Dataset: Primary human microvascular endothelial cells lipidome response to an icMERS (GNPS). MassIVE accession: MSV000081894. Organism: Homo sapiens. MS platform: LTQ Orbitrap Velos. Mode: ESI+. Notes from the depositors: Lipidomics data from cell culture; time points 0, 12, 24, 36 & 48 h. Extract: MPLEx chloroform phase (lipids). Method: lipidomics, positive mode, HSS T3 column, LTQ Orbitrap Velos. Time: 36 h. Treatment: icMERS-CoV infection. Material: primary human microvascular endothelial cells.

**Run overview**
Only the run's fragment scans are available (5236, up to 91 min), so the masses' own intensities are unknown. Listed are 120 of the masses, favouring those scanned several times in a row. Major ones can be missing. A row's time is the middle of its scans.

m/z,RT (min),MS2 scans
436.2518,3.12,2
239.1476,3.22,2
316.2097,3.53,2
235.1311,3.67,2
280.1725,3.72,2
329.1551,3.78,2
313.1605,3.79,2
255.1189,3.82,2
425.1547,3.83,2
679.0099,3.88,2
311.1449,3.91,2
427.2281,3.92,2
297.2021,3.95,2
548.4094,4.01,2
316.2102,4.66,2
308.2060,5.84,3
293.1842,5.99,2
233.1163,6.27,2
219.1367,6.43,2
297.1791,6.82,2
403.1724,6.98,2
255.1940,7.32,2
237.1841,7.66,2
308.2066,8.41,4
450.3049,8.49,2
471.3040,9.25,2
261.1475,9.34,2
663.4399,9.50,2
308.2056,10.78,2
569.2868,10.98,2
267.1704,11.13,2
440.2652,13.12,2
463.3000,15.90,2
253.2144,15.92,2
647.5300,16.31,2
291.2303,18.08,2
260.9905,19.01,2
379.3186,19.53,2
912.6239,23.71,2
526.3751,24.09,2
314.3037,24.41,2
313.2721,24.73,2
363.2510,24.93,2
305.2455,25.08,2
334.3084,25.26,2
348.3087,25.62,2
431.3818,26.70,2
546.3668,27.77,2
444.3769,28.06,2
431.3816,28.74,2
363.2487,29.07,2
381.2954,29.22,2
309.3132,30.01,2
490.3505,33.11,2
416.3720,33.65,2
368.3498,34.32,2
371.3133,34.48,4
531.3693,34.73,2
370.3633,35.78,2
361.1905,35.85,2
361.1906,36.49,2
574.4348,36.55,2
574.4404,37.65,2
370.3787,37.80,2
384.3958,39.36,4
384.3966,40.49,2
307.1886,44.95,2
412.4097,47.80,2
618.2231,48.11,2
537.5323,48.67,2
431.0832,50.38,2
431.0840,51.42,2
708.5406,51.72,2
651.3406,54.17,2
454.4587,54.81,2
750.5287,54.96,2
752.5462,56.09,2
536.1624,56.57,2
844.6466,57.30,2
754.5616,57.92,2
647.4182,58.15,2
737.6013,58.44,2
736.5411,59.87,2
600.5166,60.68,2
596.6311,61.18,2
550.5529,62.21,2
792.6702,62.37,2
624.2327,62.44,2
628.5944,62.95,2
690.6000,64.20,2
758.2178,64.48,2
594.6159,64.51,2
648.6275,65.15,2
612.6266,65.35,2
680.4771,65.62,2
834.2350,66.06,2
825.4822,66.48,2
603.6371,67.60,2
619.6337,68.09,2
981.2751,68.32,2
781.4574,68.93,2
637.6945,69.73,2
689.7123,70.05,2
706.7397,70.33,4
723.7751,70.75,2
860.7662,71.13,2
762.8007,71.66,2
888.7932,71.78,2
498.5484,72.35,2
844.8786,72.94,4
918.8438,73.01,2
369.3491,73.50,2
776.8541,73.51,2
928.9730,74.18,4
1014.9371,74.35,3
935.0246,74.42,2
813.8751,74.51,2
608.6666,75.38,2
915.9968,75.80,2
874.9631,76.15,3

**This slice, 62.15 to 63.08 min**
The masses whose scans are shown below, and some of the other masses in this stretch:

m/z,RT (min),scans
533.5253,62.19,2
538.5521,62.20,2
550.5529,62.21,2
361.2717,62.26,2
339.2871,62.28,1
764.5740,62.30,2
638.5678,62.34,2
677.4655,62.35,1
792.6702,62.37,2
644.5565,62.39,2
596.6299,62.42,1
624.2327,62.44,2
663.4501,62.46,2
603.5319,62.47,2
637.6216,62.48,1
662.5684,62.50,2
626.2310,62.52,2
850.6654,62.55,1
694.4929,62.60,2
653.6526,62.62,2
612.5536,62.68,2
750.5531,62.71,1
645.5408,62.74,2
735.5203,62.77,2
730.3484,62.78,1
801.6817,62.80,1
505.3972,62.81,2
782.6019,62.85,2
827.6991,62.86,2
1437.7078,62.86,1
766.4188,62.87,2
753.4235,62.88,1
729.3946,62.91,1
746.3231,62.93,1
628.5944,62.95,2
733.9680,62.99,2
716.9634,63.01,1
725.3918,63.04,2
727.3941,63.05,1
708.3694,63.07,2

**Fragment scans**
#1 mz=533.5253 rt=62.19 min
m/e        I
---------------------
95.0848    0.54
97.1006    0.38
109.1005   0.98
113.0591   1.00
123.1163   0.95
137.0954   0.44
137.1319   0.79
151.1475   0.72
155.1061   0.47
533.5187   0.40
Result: C36H69O2+; most likely C36H68O2 as [M+H]+. No structure assigned. Estimated probability 0.89.
Annotated peaks:
  95.0848 C7H11+
  97.1006 C7H13+
  109.1005 C8H13+
  113.0591 C6H9O2+
  123.1163 C9H15+
  137.0954 C9H13O+
  137.1319 C10H17+
  151.1475 C11H19+
  155.1061 C9H15O2+

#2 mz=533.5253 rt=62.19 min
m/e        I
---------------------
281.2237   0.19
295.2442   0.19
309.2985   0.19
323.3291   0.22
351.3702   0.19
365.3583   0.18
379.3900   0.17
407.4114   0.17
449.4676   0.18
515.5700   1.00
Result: The ion is C36H69O2+. This scan alone may not settle the call. Much of the strong signal is not assigned to this ion.

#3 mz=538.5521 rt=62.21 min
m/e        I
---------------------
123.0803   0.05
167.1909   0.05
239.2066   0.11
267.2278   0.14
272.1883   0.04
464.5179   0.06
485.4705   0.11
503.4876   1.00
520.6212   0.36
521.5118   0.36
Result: The ion is C35H72NO2+. This scan alone may not settle the call. Much of the strong signal is not assigned to this ion.

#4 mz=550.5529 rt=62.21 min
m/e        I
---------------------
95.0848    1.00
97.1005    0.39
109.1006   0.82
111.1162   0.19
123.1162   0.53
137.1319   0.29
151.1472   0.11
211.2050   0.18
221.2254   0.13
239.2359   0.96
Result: Tentative composition C36H72NO2+. This ion alone may not settle the call. Estimated probability 0.84.
Annotated peaks:
  95.0848 C7H11+
  97.1005 C7H13+
  109.1006 C8H13+
  111.1162 C8H15+
  123.1162 C9H15+
  137.1319 C10H17+
  151.1472 C11H19+
  211.2050 C14H27O+
  221.2254 C16H29+
  239.2359 C16H31O+

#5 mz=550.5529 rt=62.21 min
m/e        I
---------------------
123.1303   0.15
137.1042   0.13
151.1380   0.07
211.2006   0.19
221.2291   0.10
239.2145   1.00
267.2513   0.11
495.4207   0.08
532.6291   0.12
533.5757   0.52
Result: Tentative composition C36H72NO2+. This scan alone may not settle the call. Much of the strong signal is not assigned to this ion.

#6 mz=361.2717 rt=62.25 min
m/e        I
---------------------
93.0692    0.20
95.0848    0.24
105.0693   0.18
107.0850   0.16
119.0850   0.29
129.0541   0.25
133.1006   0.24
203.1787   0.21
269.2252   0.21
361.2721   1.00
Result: The ion is C23H37O3+. Estimated probability 1.00.
Annotated peaks:
  93.0692 C7H9+
  95.0848 C7H11+
  105.0693 C8H9+
  107.0850 C8H11+
  119.0850 C9H11+
  129.0541 C6H9O3+
  133.1006 C10H13+
  203.1787 C15H23+
  269.2252 C20H29+ loss of C3H8O3
  361.2721 precursor

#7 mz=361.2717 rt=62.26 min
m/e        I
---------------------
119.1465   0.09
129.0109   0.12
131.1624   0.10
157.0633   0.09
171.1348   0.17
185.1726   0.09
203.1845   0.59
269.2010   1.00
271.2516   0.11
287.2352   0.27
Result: Tentative composition C23H37O3+. Much of the strong signal is not assigned to this ion.

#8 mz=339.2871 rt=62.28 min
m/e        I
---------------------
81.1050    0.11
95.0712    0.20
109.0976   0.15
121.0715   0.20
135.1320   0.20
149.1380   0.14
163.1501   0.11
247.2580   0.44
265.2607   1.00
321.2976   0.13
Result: The ion is C21H39O3+. This scan alone may not settle the call.

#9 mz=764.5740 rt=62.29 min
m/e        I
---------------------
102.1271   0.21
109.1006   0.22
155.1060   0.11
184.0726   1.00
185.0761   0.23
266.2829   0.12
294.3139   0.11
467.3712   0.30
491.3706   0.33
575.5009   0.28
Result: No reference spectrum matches. No formula scored well. Small ions: 109.1006 C8H13+, 102.1271 C6H16N+.

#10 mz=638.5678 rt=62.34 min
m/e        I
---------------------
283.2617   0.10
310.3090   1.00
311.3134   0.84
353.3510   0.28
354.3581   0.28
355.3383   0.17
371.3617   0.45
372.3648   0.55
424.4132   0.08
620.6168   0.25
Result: Tentative composition C39H76NO5+.

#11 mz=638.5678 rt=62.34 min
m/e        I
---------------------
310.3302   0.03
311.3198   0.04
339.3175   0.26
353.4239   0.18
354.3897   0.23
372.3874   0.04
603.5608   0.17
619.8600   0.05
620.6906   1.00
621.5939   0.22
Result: Tentative composition C39H76NO5+. This scan alone may not settle the call. Much of the strong signal is not assigned to this ion.

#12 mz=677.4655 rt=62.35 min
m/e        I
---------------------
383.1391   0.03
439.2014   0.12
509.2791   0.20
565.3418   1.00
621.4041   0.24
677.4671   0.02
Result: Tentative composition C43H66O4P+. Estimated probability 0.52.
Annotated peaks:
  439.2014 C26H32O4P+
  509.2791 C31H42O4P+
  565.3418 C35H50O4P+
  621.4041 C39H58O4P+ loss of C4H8
  677.4671 precursor

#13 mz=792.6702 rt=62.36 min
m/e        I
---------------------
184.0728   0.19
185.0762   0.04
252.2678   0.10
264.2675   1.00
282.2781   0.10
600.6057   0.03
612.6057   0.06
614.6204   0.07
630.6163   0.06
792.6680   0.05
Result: A weak lead: HexCer 42:2;O2, C48H91NO8, [M+H-H2O]+. Estimated probability 0.58.
Annotated peaks:
  252.2678 C17H34N+
  264.2675 C18H34N+
  282.2781 C18H36NO+
  612.6057 C42H78NO+
  614.6204 C42H80NO+
  630.6163 C42H80NO2+
  792.6680 precursor

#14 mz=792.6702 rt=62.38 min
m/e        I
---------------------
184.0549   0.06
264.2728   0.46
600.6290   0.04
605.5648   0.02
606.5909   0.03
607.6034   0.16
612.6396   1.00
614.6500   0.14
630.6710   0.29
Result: A weak lead: HexCer 42:2;O2, C48H91NO8, [M+H-H2O]+. This scan alone may not settle the call. Estimated probability 0.56.
Annotated peaks:
  607.6034 C43H77N+•
  612.6396 C43H82N+

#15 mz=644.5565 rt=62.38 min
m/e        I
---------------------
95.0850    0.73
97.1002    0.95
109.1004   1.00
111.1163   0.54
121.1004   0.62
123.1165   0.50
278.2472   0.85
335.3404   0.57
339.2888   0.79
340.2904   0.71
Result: Tentative composition C41H74NO4+. Estimated probability 0.79.
Annotated peaks:
  95.0850 C7H11+
  97.1002 C7H13+
  109.1004 C8H13+
  111.1163 C8H15+
  121.1004 C9H13+
  123.1165 C9H15+
  278.2472 C18H32NO+
  339.2888 C21H39O3+

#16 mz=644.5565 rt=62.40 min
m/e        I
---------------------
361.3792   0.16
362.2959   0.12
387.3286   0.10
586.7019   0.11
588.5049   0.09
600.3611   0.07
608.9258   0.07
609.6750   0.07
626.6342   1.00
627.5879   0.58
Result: Reads as inorganic or metal-containing ion. Estimated probability 0.65.

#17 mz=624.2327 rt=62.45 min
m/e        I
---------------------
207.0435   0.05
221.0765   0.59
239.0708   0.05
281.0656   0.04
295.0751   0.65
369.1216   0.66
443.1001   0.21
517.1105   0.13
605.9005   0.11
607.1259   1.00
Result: Reads as siloxane background ion. This scan alone may not settle the call. Estimated probability 0.93.

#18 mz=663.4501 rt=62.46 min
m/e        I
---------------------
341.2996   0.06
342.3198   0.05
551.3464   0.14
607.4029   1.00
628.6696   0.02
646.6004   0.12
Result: The ion is C42H64O4P+. This scan alone may not settle the call.

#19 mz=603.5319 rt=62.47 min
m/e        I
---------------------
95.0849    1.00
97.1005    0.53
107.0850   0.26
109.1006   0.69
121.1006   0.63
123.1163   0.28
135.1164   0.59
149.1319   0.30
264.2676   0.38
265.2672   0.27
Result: C39H71O4+; most likely C39H72O5 as [M+H-H2O]+. No structure assigned. This scan alone may not settle the call. Estimated probability 0.86.
Annotated peaks:
  95.0849 C7H11+
  97.1005 C7H13+
  107.0850 C8H11+
  109.1006 C8H13+
  121.1006 C9H13+
  123.1163 C9H15+
  135.1164 C10H15+
  149.1319 C11H17+

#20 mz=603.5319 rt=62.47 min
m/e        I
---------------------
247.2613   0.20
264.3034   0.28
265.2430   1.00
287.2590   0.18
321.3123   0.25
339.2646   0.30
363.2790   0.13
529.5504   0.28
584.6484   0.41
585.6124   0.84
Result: Tentative composition C39H71O4+. This scan alone may not settle the call. Much of the strong signal is not assigned to this ion.

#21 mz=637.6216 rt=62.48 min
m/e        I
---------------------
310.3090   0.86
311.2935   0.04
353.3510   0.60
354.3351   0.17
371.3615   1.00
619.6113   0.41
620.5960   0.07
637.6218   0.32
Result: C40H81N2O3+; most likely C40H80N2O3 as [M+H]+. No structure assigned. Estimated probability 1.00.
Candidates for C40H80N2O3 [M+H]+, with the chance of each:
  CCCCCCCCCCCCCCCCCC(=O)NCCN(CCO)C(=O)CCCCCCCCCCCCCCCCC (45%)
  CCCCCCCCCCCCCCCCCC(=O)OCCN(CCN)C(=O)CCCCCCCCCCCCCCCCC (in silico) (8%)
  not listed (47%)
Annotated peaks:
  310.3090 C20H40NO+
  353.3510 C22H45N2O+
  354.3351 C22H44NO2+
  371.3615 C22H47N2O2+
  619.6113 C40H79N2O2+ loss of H2O
  620.5960 C40H78NO3+ loss of NH3
  637.6218 precursor

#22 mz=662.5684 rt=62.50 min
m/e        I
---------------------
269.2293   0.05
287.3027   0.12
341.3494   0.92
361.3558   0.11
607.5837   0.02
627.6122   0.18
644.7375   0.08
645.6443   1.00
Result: The ion is C41H76NO5+. This scan alone may not settle the call. Much of the strong signal is not assigned to this ion.

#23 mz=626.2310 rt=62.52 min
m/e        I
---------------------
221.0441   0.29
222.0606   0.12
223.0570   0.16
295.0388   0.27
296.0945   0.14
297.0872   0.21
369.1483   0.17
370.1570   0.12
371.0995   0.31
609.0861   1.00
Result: Reads as siloxane background ion. This scan alone may not settle the call. Estimated probability 0.93.

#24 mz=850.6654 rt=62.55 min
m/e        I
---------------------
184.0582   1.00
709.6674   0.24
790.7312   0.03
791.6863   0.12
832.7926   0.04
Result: Tentative composition C50H93NO7P+. This scan alone may not settle the call.

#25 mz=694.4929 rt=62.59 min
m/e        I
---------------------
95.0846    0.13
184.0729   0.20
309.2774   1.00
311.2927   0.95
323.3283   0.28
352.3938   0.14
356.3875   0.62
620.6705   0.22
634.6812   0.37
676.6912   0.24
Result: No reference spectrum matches. No formula scored well. Small ions: 95.0846 C7H11+.

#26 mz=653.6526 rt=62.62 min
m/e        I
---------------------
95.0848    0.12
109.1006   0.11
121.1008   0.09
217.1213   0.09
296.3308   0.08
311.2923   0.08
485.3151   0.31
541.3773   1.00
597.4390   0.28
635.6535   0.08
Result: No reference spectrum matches. No formula scored well. Small ions: 121.1008 C9H13+, 109.1006 C8H13+, 95.0848 C7H11+.

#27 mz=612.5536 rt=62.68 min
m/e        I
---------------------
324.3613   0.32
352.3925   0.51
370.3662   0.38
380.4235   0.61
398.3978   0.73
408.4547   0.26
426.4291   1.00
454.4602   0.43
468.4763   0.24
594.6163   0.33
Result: Tentative composition C37H74NO5+. Estimated probability 0.77.
Annotated peaks:
  324.3613 C22H46N+
  352.3925 C24H50N+
  370.3662 C23H48NO2+
  380.4235 C26H54N+
  398.3978 C25H52NO2+
  408.4547 C28H58N+
  426.4291 C27H56NO2+
  454.4602 C29H60NO2+
  468.4763 C30H62NO2+

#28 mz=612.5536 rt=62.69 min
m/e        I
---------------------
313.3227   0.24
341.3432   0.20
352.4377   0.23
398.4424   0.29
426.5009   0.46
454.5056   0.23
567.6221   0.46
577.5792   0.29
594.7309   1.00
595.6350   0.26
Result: Tentative composition C37H74NO5+. Much of the strong signal is not assigned to this ion.

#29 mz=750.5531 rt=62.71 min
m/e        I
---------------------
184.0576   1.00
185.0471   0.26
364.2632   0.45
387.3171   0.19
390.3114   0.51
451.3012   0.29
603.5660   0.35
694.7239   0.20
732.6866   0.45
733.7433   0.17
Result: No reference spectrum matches. Tentative formulas, best first: C40H82NO7P2+ 0.17.

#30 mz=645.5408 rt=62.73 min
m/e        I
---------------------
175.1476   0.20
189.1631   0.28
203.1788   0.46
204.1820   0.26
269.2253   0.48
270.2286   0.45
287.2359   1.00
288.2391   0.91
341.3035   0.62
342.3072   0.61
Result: C41H73O5+; most likely C41H72O5 as [M+H]+. No structure assigned. Estimated probability 0.94.
Annotated peaks:
  175.1476 C13H19+
  189.1631 C14H21+
  203.1788 C15H23+
  269.2253 C20H29+
  287.2359 C20H31O+
  341.3035 C21H41O3+

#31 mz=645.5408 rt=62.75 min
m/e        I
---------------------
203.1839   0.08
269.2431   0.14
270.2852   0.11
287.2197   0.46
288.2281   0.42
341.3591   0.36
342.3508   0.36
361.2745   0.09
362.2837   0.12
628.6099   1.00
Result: The ion is C41H73O5+. This scan alone may not settle the call. Much of the strong signal is not assigned to this ion.

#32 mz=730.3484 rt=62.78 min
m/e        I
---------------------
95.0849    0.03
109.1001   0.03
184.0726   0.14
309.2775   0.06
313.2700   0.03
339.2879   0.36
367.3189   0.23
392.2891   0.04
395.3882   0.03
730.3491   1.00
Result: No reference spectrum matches. No formula scored well. Small ions: 109.1001 C8H13+, 95.0849 C7H11+.

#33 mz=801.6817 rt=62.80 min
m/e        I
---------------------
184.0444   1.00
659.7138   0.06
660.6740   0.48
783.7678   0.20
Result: Tentative composition C46H94N2O6P+. This scan alone may not settle the call.

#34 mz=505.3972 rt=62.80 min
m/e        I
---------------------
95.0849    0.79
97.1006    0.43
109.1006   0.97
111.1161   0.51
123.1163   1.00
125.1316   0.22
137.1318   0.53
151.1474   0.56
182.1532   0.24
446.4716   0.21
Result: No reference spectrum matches. Tentative formulas, best first: C30H53N2O4+ 0.68. If right, neutral C30H52N2O4, [M+H]+. If C30H53N2O4+: fragments: 182.1532 C11H20NO+, 151.1474 C11H19+, 137.1318 C10H17+, 125.1316 C9H17+, 123.1163 C9H15+, 111.1161 C8H15+, 109.1006 C8H13+, 97.1006 C7H13+, 95.0849 C7H11+.

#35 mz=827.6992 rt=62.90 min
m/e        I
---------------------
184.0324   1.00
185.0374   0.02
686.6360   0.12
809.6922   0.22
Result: A weak lead: HexCer 42:2;O2, C48H91NO8, [M+NH4]+. This scan alone may not settle the call. Estimated probability 0.62.
Annotated peaks:
  809.6922 C48H93N2O7+ loss of H2O

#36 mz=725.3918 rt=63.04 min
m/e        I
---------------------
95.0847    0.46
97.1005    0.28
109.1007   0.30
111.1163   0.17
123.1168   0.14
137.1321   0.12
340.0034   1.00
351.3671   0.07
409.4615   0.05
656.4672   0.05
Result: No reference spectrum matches. No formula scored well. Small ions: 137.1321 C10H17+, 123.1168 C9H15+, 111.1163 C8H15+, 109.1007 C8H13+, 97.1005 C7H13+, 95.0847 C7H11+.

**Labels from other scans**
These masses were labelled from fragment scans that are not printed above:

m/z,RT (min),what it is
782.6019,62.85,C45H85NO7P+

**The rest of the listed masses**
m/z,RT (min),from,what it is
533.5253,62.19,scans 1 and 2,probably C36H68O2 [M+H]+
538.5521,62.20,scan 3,probably C35H72NO2+ (the spectrum may be mixed)
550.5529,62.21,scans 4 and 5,tentatively C36H72NO2+
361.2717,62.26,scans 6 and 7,C23H37O3+
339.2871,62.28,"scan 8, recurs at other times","probably C21H39O3+ (perhaps background, or a peak's tail)"
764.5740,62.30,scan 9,unassigned
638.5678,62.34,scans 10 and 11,tentatively C39H76NO5+
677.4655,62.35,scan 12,tentatively C43H66O4P+
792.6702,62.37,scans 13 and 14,"tentatively HexCer 42:2;O2, C48H91NO8 [M+H-H2O]+"
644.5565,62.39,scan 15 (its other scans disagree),tentatively C41H74NO4+
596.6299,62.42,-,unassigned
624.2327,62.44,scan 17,probably a siloxane background ion
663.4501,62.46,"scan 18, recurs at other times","probably C42H64O4P+ (perhaps background, or a peak's tail)"
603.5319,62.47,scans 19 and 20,probably C39H72O5 [M+H-H2O]+
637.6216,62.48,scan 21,probably C40H80N2O3 [M+H]+
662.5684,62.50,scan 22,probably C41H76NO5+ (the spectrum may be mixed)
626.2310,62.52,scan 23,probably a siloxane background ion
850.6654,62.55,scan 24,tentatively C50H93NO7P+
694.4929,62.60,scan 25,unassigned
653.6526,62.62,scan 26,unassigned
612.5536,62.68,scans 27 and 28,tentatively C37H74NO5+
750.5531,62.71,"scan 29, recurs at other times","unassigned (perhaps background, or a peak's tail)"
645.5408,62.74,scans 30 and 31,probably C41H72O5 [M+H]+
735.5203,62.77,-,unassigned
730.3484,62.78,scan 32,unassigned
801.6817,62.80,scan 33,tentatively C46H94N2O6P+
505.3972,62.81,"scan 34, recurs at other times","unassigned (perhaps background, or a peak's tail)"
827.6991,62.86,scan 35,"tentatively HexCer 42:2;O2, C48H91NO8 [M+NH4]+"
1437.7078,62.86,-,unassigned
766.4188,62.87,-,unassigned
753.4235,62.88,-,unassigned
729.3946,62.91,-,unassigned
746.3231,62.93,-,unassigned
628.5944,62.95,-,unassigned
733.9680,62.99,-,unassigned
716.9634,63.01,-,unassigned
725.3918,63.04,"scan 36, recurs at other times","unassigned (perhaps background, or a peak's tail)"
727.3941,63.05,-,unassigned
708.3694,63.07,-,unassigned